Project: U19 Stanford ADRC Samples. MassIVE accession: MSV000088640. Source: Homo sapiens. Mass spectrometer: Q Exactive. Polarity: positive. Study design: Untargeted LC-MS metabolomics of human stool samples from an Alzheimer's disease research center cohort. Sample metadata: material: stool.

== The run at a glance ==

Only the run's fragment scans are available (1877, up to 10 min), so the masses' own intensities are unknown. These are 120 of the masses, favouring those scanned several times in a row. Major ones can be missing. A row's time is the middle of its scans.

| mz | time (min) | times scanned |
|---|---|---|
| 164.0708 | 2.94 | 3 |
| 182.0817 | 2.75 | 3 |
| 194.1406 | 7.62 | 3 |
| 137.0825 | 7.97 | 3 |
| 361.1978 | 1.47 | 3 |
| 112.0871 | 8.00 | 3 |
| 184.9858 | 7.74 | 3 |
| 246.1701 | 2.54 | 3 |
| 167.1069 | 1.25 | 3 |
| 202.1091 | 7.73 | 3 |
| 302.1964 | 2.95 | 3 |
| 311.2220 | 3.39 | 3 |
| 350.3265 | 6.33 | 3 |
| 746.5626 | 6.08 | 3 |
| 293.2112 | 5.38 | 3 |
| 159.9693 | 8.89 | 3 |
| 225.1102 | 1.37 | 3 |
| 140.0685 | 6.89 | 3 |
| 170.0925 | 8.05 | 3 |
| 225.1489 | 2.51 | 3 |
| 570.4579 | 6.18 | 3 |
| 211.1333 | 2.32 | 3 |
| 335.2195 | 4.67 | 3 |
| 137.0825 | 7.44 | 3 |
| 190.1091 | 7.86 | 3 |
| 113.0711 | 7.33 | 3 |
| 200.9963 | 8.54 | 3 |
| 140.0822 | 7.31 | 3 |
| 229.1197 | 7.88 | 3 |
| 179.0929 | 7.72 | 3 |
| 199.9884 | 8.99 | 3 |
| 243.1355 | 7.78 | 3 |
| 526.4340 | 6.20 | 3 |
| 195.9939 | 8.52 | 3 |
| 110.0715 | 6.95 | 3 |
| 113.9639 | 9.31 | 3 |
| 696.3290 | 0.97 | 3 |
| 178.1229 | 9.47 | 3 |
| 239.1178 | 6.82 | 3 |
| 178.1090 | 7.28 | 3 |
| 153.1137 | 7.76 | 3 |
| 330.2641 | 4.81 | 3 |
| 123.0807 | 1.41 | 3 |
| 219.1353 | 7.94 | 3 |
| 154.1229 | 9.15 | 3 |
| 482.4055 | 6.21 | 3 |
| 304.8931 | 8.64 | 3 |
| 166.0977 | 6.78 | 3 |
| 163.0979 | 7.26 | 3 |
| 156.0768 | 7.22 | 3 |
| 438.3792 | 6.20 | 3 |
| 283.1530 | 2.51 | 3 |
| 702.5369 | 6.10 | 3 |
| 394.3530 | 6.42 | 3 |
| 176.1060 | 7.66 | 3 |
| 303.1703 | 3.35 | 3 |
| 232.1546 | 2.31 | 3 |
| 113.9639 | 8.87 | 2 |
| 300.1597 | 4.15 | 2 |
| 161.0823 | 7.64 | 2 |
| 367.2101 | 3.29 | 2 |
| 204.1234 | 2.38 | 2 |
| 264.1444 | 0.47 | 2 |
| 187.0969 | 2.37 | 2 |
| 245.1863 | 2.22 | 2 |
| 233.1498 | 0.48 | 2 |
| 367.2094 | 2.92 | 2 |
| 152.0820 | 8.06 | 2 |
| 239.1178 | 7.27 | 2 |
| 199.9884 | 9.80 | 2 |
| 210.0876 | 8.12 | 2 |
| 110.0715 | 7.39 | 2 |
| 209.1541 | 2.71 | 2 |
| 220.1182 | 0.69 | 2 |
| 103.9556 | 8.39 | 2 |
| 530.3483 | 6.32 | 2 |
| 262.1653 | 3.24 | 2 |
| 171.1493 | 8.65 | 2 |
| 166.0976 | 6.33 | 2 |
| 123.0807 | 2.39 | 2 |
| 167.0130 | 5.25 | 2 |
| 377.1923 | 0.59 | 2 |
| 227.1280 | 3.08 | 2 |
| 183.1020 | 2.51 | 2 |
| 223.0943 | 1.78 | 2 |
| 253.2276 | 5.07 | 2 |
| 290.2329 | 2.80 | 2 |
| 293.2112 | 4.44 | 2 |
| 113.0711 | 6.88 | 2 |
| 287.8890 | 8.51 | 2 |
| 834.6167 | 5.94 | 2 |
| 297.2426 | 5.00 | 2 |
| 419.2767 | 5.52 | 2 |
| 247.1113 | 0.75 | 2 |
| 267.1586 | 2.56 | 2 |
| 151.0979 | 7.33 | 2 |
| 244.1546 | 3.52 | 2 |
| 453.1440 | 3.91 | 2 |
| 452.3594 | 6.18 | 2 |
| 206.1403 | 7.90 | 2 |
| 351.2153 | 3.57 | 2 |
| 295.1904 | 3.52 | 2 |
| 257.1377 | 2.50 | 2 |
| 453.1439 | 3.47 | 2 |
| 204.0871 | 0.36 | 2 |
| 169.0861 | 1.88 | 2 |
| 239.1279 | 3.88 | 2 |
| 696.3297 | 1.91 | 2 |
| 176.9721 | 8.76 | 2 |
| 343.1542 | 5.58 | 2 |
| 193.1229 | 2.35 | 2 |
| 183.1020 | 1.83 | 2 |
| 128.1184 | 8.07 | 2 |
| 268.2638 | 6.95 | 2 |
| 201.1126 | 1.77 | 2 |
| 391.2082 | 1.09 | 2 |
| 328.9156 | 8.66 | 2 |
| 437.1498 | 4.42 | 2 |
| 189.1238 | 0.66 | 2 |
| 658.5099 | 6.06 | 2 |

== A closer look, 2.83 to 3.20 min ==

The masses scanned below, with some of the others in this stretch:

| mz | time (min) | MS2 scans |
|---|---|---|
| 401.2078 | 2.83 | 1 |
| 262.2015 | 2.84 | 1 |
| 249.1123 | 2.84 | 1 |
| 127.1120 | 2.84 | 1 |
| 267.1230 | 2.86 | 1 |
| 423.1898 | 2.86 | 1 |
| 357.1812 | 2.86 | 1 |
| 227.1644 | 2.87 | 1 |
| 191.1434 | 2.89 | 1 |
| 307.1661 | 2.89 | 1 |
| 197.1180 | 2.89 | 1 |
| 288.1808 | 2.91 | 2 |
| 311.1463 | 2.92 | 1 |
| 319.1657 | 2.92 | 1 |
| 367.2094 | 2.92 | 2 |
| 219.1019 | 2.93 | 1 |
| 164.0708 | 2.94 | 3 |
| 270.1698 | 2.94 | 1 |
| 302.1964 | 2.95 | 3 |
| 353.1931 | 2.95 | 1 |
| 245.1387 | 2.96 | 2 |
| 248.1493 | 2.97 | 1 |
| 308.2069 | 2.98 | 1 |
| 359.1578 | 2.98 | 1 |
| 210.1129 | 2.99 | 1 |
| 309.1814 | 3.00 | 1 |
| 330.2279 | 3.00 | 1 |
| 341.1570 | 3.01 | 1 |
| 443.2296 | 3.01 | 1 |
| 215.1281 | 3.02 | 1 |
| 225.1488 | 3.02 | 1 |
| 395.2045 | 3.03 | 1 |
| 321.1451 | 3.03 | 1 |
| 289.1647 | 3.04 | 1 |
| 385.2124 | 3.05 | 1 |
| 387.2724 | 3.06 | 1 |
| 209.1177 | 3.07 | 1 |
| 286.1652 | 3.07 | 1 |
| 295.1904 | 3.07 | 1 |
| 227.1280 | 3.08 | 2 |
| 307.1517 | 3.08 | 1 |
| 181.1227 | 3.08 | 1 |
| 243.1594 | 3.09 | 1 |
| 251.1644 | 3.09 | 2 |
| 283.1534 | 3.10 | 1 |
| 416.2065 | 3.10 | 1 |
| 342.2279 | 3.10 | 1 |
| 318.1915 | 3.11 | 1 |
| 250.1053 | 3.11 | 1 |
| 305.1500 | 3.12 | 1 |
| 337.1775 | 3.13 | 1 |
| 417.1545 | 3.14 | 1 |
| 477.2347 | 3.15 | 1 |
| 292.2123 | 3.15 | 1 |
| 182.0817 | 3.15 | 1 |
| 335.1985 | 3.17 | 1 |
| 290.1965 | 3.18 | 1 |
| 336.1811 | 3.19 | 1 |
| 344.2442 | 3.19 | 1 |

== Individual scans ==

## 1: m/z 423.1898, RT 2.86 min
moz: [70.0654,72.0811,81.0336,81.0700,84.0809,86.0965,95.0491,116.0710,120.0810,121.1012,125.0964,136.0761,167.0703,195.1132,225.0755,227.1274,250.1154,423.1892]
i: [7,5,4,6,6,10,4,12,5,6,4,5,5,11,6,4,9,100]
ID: C22H28N2NaO5+; most likely C22H28N2O5 as [M+Na]+. No structure assigned. (p = 0.88). Class: Phenols. Another ion of the same compound would help confirm this.
Peak formulas, by exact mass: 423.1892 precursor | 227.1274 C12H19O4+ (C10H9N2NaO lost) | 225.0755 C11H13O5+ (C11H15N2Na lost) | 195.1132 C10H15N2O2+ | 167.0703 C9H11O3+ | 136.0761 C8H10NO+ | 125.0964 C8H13O+ | 121.1012 C9H13+ | 120.0810 C8H10N+ | 116.0710 C5H10NO2+ | 95.0491 C6H7O+ | 86.0965 C5H12N+ | 84.0809 C5H10N+ | 81.0700 C6H9+ | 81.0336 C5H5O+ | 72.0811 C4H10N+ | 70.0654 C4H8N+

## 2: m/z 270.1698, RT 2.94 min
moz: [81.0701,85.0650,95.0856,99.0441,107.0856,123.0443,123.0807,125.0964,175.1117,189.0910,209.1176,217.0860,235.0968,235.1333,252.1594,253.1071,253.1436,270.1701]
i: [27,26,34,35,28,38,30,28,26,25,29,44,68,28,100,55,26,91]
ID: The ion is C14H24NO4+. A better scan would help confirm this. (p = 0.94).
Peak formulas, by exact mass: 270.1701 precursor | 253.1436 C14H21O4+ (NH3 lost) | 252.1594 C14H22NO3+ (H2O lost) | 235.1333 C14H19O3+ (H2O + NH3 lost) | 209.1176 C12H17O3+ (C2H7NO lost) | 189.0910 C12H13O2+ | 175.1117 C12H15O+ | 125.0964 C8H13O+ (C6H11NO3 lost) | 123.0807 C8H11O+ (C6H13NO3 lost) | 123.0443 C7H7O2+ (C7H17NO2 lost) | 107.0856 C8H11+ (C6H13NO4 lost) | 99.0441 C5H7O2+ (C9H17NO2 lost) | 95.0856 C7H11+ (C7H13NO4 lost) | 85.0650 C5H9O+ (C9H15NO3 lost) | 81.0701 C6H9+ (C8H15NO4 lost)

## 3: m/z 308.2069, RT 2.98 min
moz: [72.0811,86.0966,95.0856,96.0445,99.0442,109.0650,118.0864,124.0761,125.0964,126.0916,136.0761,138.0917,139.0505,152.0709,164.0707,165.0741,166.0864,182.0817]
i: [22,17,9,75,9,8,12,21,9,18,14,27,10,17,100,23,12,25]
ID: The ion is C14H30NO6+. A better scan would help confirm this. (p = 0.91).
Peak formulas, by exact mass: 166.0864 C9H12NO2+ | 164.0707 C9H10NO2+ | 152.0709 C8H10NO2+ | 125.0964 C8H13O+ | 109.0650 C7H9O+ | 99.0442 C5H7O2+ | 95.0856 C7H11+

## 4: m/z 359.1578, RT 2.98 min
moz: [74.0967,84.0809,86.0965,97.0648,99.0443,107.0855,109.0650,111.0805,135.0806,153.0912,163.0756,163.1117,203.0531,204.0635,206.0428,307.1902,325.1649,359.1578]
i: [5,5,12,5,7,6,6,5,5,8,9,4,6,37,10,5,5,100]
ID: C17H24N2NaO5+; most likely C17H24N2O5 as [M+Na]+. No structure assigned. Another ion of the same compound would help confirm this. (p = 0.77).
Peak formulas, by exact mass: 359.1578 precursor | 206.0428 C8H9NNaO4+ (C9H15NO lost) | 204.0635 C9H11NNaO3+ (C8H13NO2 lost) | 163.1117 C11H15O+ (C6H9N2NaO4 lost) | 163.0756 C10H11O2+ (C7H13N2NaO3 lost) | 153.0912 C9H13O2+ | 135.0806 C9H11O+ | 111.0805 C7H11O+ | 109.0650 C7H9O+ | 107.0855 C8H11+ | 99.0443 C5H7O2+ | 97.0648 C6H9O+ | 86.0965 C5H12N+ | 84.0809 C5H10N+ | 74.0967 C4H12N+

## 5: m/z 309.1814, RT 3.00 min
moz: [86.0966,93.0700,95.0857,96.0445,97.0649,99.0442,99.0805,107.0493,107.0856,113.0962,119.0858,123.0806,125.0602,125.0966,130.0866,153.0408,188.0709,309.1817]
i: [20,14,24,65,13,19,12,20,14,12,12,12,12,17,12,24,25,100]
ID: C16H25N2O4+; most likely C16H24N2O4 as [M+H]+. No structure assigned. A better scan would help confirm this. (p = 0.73).
Peak formulas, by exact mass: 309.1817 precursor | 130.0866 C6H12NO2+ (C10H13NO2 lost) | 125.0966 C8H13O+ (C8H12N2O3 lost) | 125.0602 C7H9O2+ (C9H16N2O2 lost) | 123.0806 C8H11O+ (C8H14N2O3 lost) | 119.0858 C9H11+ (C7H14N2O4 lost) | 113.0962 C7H13O+ (C9H12N2O3 lost) | 107.0856 C8H11+ | 107.0493 C7H7O+ | 99.0805 C6H11O+ | 99.0442 C5H7O2+ | 97.0649 C6H9O+ | 96.0445 C5H6NO+ | 95.0857 C7H11+ | 93.0700 C7H9+ | 86.0966 C5H12N+

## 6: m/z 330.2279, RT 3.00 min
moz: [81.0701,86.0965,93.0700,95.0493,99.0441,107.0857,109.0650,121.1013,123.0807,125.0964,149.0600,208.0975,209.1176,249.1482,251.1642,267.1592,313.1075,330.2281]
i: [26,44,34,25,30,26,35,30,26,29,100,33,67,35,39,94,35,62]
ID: Ion formula probably C17H32NO5+. (p = 0.59).
Peak formulas, by exact mass: 330.2281 precursor | 267.1592 C15H23O4+ | 251.1642 C15H23O3+ | 249.1482 C15H21O3+ | 149.0600 C9H9O2+ | 125.0964 C8H13O+ | 123.0807 C8H11O+ | 121.1013 C9H13+ | 109.0650 C7H9O+ | 107.0857 C8H11+ | 99.0441 C5H7O2+ | 95.0493 C6H7O+ | 93.0700 C7H9+ | 86.0965 C5H12N+ | 81.0701 C6H9+

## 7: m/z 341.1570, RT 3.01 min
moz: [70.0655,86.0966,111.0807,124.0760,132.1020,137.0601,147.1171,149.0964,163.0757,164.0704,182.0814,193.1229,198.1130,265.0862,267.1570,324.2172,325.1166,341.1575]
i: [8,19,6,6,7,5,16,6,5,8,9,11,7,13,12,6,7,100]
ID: Precursor loses C2H2O3 to 267.1570. Low-mass fragments fit 149.0964 C10H13O+, 147.1171 C11H15+, 137.0601 C8H9O2+, 132.1020 C6H14NO2+, 124.0760 C7H10NO+, 111.0807 C7H11O+, 86.0966 C5H12N+, 70.0655 C4H8N+. Possible markers: 86.0966 (leucine or isoleucine immonium), 70.0655 (proline immonium). Formula: undetermined. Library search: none.

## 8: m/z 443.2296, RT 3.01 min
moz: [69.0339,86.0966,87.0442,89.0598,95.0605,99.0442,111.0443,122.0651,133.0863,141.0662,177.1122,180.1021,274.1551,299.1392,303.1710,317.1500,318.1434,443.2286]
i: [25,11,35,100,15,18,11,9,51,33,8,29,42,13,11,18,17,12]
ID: C23H31N4O5+; most likely C23H30N4O5 as [M+H]+. No structure assigned. A better scan would help confirm this. (p = 0.73).
Peak formulas, by exact mass: 443.2286 precursor | 317.1500 C17H21N2O4+ (C6H10N2O lost) | 303.1710 C17H23N2O3+ (C6H8N2O2 lost) | 299.1392 C17H19N2O3+ (C6H12N2O2 lost) | 274.1551 C15H20N3O2+ (C8H11NO3 lost) | 180.1021 C10H14NO2+ | 141.0662 C6H9N2O2+ | 111.0443 C6H7O2+ | 99.0442 C5H7O2+ | 95.0605 C5H7N2+ | 87.0442 C4H7O2+ | 86.0966 C5H12N+ | 69.0339 C4H5O+

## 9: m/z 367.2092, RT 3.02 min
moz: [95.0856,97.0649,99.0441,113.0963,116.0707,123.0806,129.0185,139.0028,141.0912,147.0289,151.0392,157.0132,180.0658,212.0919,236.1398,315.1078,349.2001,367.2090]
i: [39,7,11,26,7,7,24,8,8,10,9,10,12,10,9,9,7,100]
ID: Precursor loses H2O to 349.2001. Low-mass fragments fit 157.0132 C6H5O5+, 147.0289 C5H7O5+, 141.0912 C8H13O2+, 129.0185 C5H5O4+, 123.0806 C8H11O+, 116.0707 C5H10NO2+, 113.0963 C7H13O+, 99.0441 C5H7O2+, 97.0649 C6H9O+, 95.0856 C7H11+. Formula: undetermined. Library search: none.

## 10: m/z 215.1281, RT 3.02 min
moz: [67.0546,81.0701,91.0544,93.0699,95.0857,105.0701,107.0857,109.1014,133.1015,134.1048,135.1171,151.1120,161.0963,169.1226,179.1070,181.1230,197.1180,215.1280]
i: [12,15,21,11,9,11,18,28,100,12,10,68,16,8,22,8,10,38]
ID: A weak lead: FA 11:2;O2, C11H18O4, [M+H]+. (p = 0.59).
Peak formulas, by exact mass: 215.1280 precursor | 197.1180 C11H17O3+ (H2O lost) | 179.1070 C11H15O2+ (2 H2O lost) | 169.1226 C10H17O2+ (CH2O2 lost) | 161.0963 C11H13O+ (3 H2O lost) | 151.1120 C10H15O+ (CH2O2 + H2O lost) | 135.1171 C10H15+ (CH4O4 lost) | 133.1015 C10H13+ | 109.1014 C8H13+ (C3H6O4 lost) | 107.0857 C8H11+ (C3H8O4 lost) | 105.0701 C8H9+ | 95.0857 C7H11+ (C4H8O4 lost) | 93.0699 C7H9+ (C4H10O4 lost) | 91.0544 C7H7+ | 81.0701 C6H9+ (C5H10O4 lost) | 67.0546 C5H7+ (C6H12O4 lost)

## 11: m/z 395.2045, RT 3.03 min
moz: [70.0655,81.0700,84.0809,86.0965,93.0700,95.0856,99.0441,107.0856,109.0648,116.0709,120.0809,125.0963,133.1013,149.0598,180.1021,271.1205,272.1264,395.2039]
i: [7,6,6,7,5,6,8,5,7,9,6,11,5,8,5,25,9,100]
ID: Low-mass fragments fit 133.1013 C10H13+, 125.0963 C8H13O+, 120.0809 C8H10N+, 116.0709 C5H10NO2+, 109.0648 C7H9O+, 107.0856 C8H11+, 99.0441 C5H7O2+, 95.0856 C7H11+, 93.0700 C7H9+, 86.0965 C5H12N+, 84.0809 C5H10N+, 81.0700 C6H9+, 70.0655 C4H8N+. Possible markers: 120.0809 (phenylalanine immonium), 86.0965 (leucine or isoleucine immonium), 84.0809 (lysine or pipecolate immonium). Formula: undetermined. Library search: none.

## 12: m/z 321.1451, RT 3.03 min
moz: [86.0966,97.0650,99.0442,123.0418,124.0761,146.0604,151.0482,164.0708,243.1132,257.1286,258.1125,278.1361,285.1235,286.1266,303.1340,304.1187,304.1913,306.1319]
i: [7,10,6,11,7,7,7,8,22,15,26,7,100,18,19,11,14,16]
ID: Ion formula probably C16H21N2O5+. A better scan would help confirm this. (p = 0.79).
Peak formulas, by exact mass: 304.1187 C16H18NO5+ (NH3 lost) | 303.1340 C16H19N2O4+ (H2O lost) | 285.1235 C16H17N2O3+ (2 H2O lost) | 258.1125 C15H16NO3+ (CH5NO2 lost) | 257.1286 C15H17N2O2+ (CH2O2 + H2O lost) | 243.1132 C14H15N2O2+ (C2H6O3 lost) | 164.0708 C9H10NO2+ (C7H11NO3 lost) | 146.0604 C9H8NO+ (C7H13NO4 lost) | 124.0761 C7H10NO+ (C9H11NO4 lost) | 99.0442 C5H7O2+ | 97.0650 C6H9O+ | 86.0966 C5H12N+

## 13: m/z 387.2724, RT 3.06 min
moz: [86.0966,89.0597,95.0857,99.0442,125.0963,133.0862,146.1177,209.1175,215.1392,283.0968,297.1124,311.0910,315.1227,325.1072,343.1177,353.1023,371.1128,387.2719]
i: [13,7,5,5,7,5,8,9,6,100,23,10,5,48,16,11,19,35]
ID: Low-mass fragments fit 146.1177 C7H16NO2+, 133.0862 C6H13O3+, 125.0963 C8H13O+, 95.0857 C7H11+, 89.0597 C4H9O2+, 86.0966 C5H12N+. Formula: undetermined. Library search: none.

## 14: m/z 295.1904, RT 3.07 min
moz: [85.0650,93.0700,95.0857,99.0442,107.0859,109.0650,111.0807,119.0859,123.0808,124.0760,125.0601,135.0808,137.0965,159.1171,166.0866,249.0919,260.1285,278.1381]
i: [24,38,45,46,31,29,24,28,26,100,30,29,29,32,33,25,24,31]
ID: C17H27O4+; most likely C17H26O4 as [M+H]+. No structure assigned. A better scan would help confirm this. (p = 0.87).
Peak formulas, by exact mass: 159.1171 C12H15+ (C5H12O4 lost) | 137.0965 C9H13O+ (C8H14O3 lost) | 135.0808 C9H11O+ (C8H16O3 lost) | 125.0601 C7H9O2+ (C10H18O2 lost) | 123.0808 C8H11O+ (C9H16O3 lost) | 119.0859 C9H11+ (C8H16O4 lost) | 111.0807 C7H11O+ (C10H16O3 lost) | 109.0650 C7H9O+ (C10H18O3 lost) | 107.0859 C8H11+ (C9H16O4 lost) | 99.0442 C5H7O2+ (C12H20O2 lost) | 95.0857 C7H11+ | 93.0700 C7H9+ | 85.0650 C5H9O+

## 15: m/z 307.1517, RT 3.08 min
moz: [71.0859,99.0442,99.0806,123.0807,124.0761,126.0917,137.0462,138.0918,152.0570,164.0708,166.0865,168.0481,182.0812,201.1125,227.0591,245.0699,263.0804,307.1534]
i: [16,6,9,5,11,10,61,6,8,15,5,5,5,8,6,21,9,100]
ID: Ion formula probably C15H24NaO5+.

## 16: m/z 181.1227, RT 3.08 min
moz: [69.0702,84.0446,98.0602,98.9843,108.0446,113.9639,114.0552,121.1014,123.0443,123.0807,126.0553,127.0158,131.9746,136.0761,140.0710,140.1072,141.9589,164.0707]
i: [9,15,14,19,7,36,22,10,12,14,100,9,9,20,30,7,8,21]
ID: C11H17O2+; most likely C11H16O2 as [M+H]+. No structure assigned. Some main peaks are unassigned, so the spectrum may be mixed.

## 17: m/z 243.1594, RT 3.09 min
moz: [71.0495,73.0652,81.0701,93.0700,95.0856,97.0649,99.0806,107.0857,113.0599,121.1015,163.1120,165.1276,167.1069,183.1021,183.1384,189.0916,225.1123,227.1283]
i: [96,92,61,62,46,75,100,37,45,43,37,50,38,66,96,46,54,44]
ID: Precursor loses C2H4O2 to 183.1384. Low-mass fragments fit 167.1069 C10H15O2+, 165.1276 C11H17O+, 121.1015 C9H13+, 113.0599 C6H9O2+, 107.0857 C8H11+, 99.0806 C6H11O+, 97.0649 C6H9O+, 95.0856 C7H11+, 93.0700 C7H9+, 81.0701 C6H9+, 73.0652 C4H9O+, 71.0495 C4H7O+. Formula: undetermined. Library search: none.

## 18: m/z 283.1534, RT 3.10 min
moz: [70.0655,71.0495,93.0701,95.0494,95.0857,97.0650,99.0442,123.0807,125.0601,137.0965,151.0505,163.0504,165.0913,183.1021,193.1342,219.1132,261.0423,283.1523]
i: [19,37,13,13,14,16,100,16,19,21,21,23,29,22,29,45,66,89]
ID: Precursor loses C6H10O4 to 137.0965. Low-mass fragments fit 165.0913 C10H13O2+, 137.0965 C9H13O+, 125.0601 C7H9O2+, 123.0807 C8H11O+, 99.0442 C5H7O2+, 97.0650 C6H9O+, 95.0857 C7H11+, 95.0494 C6H7O+, 93.0701 C7H9+, 71.0495 C4H7O+, 70.0655 C4H8N+. Possible markers: 70.0655 (proline immonium). Formula: undetermined. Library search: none.

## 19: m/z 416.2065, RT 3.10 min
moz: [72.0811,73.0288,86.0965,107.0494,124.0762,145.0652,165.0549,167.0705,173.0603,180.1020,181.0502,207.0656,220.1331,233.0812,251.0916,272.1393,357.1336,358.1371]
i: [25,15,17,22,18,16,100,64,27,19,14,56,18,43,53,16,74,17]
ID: Precursor loses C3H9N to 357.1336. Formula candidates: C23H30NO6+ 0.71. Under C23H30NO6+: assigned product ions: 357.1336 C20H21O6+, 251.0916 C13H15O5+, 233.0812 C13H13O4+, 220.1331 C13H18NO2+, 207.0656 C11H11O4+, 181.0502 C9H9O4+, 180.1020 C10H14NO2+, 173.0603 C11H9O2+, 167.0705 C9H11O3+, 165.0549 C9H9O3+, 145.0652 C10H9O+, 124.0762 C7H10NO+, 107.0494 C7H7O+, 86.0965 C5H12N+, 73.0288 C3H5O2+, 72.0811 C4H10N+. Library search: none.

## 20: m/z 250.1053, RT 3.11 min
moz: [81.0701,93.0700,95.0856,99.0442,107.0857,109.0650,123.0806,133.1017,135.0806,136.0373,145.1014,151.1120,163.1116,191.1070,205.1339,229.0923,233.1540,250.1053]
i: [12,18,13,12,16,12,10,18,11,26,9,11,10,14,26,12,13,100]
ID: C11H17NNaO4+; most likely C11H17NO4 as [M+Na]+. No structure assigned. (p = 0.90). Class: Carboxylic acids and derivatives. Another ion of the same compound would help confirm this.
Peak formulas, by exact mass: 250.1053 precursor | 163.1116 C11H15O+ (H2NNaO3 lost) | 151.1120 C10H15O+ (CH2NNaO3 lost) | 136.0373 C5H7NNaO2+ (C6H10O2 lost) | 135.0806 C9H11O+ (C2H6NNaO3 lost) | 133.1017 C10H13+ (CH4NNaO4 lost) | 123.0806 C8H11O+ (C3H6NNaO3 lost) | 109.0650 C7H9O+ (C4H8NNaO3 lost) | 107.0857 C8H11+ (C3H6NNaO4 lost) | 99.0442 C5H7O2+ (C6H10NNaO2 lost) | 95.0856 C7H11+ (C4H6NNaO4 lost) | 93.0700 C7H9+ (C4H8NNaO4 lost) | 81.0701 C6H9+ (C5H8NNaO4 lost)

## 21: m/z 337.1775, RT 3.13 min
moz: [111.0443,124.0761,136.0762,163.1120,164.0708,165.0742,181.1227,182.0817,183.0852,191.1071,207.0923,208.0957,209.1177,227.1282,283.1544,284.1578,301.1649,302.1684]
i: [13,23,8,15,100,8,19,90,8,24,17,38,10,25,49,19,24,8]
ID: Low-mass fragments fit 163.1120 C11H15O+, 136.0762 C8H10NO+, 124.0761 C7H10NO+, 111.0443 C6H7O2+. Formula: undetermined. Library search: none.

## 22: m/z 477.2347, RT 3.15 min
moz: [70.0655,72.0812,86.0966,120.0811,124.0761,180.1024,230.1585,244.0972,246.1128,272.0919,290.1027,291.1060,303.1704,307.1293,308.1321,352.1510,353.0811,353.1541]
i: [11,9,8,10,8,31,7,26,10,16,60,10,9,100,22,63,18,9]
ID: Low-mass fragments fit 124.0761 C7H10NO+, 120.0811 C8H10N+, 86.0966 C5H12N+, 72.0812 C4H10N+, 70.0655 C4H8N+. Formula candidates: C23H33N4O7+ 0.18. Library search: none.

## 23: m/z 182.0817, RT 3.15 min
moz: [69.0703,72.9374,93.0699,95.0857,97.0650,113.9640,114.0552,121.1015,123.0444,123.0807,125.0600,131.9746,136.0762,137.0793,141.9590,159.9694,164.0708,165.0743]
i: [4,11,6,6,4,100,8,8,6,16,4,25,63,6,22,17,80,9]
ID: C9H12NO3+; most likely C9H11NO3 as [M+H]+. No structure assigned. Some main peaks are unassigned, so the spectrum may be mixed.

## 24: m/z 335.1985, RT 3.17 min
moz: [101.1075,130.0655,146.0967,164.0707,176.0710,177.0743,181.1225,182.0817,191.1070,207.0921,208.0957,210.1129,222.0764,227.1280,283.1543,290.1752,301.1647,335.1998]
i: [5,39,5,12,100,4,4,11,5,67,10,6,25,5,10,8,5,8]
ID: Ion formula probably C19H23N6+.

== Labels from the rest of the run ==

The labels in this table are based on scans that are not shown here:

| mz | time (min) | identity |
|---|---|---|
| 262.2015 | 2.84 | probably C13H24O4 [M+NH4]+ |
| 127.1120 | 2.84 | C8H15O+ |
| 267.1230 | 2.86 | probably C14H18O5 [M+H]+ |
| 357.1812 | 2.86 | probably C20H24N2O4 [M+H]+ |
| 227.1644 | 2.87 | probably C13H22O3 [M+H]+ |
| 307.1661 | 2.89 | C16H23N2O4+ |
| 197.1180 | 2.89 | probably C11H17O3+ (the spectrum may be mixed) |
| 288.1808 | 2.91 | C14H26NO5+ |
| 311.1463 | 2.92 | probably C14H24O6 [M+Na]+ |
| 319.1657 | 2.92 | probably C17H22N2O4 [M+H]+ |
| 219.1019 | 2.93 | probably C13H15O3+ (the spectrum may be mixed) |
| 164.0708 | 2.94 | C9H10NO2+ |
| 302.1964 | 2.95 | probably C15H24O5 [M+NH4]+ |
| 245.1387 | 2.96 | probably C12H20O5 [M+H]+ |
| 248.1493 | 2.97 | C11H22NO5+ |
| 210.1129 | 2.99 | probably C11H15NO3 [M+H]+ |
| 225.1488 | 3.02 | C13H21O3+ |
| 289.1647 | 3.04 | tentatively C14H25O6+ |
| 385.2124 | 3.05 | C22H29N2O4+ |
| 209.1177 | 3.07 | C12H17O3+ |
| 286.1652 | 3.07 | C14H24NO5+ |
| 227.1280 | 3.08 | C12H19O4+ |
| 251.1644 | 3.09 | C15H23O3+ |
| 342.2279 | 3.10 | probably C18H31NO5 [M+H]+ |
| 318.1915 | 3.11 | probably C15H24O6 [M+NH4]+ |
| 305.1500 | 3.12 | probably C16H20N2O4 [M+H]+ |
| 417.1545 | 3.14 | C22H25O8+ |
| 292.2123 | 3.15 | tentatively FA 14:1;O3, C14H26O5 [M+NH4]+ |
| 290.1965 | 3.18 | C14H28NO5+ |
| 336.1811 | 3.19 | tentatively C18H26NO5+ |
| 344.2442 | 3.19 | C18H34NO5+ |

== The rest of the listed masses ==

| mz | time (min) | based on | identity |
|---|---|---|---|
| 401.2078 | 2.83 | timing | probably [M+H]+ of the molecule that gives 423.1898 (C22H28N2O5) |
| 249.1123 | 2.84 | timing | probably [M+H-H2O]+ of the molecule that gives 267.1230 (C14H18O5) |
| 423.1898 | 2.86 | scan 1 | probably C22H28N2O5 [M+Na]+ |
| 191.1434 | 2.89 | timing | probably [M+H-2H2O]+ of the molecule that gives 227.1644 (C13H22O3) |
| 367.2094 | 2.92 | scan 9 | unassigned |
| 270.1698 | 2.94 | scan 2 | probably C14H24NO4+ |
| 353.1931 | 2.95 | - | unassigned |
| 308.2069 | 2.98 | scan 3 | probably C14H30NO6+ |
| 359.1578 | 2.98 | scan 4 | probably C17H24N2O5 [M+Na]+ |
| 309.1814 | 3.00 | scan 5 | probably C16H24N2O4 [M+H]+ |
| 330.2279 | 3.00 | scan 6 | tentatively C17H32NO5+ |
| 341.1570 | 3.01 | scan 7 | unassigned |
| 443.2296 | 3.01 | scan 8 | probably C23H30N4O5 [M+H]+ |
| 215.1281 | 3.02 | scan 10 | tentatively FA 11:2;O2, C11H18O4 [M+H]+ |
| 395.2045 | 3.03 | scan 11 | unassigned |
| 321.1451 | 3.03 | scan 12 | tentatively C16H21N2O5+ |
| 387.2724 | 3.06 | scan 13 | unassigned |
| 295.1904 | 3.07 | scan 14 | probably C17H26O4 [M+H]+ |
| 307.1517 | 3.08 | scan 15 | tentatively C15H24NaO5+ |
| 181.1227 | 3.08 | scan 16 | probably C11H16O2 [M+H]+ (the spectrum may be mixed) |
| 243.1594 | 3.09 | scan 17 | unassigned |
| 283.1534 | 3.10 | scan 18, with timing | probably [M+H-H2O]+ of the molecule that gives 318.1915 (C15H24O6) |
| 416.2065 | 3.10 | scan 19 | unassigned |
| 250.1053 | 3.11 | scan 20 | probably C11H17NO4 [M+Na]+ |
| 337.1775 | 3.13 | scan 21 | unassigned |
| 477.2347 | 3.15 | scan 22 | unassigned |
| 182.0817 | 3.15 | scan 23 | probably C9H11NO3 [M+H]+ (the spectrum may be mixed) |
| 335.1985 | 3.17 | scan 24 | tentatively C19H23N6+ |

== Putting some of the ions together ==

- At 2.86 min, 2 masses probably come from one molecule, C14H18O5: 267.1230 [M+H]+ and 249.1123 [M+H-H2O]+.
- At 2.86 min, 2 masses probably come from one molecule, C22H28N2O5: 423.1898 [M+Na]+ and 401.2078 [M+H]+.
- At 2.87 min, 2 masses probably come from one molecule, C13H22O3: 227.1644 [M+H]+ and 191.1434 [M+H-2H2O]+.
- At 3.11 min, 2 masses probably come from one molecule, C15H24O6: 318.1915 [M+NH4]+ and 283.1534 [M+H-H2O]+.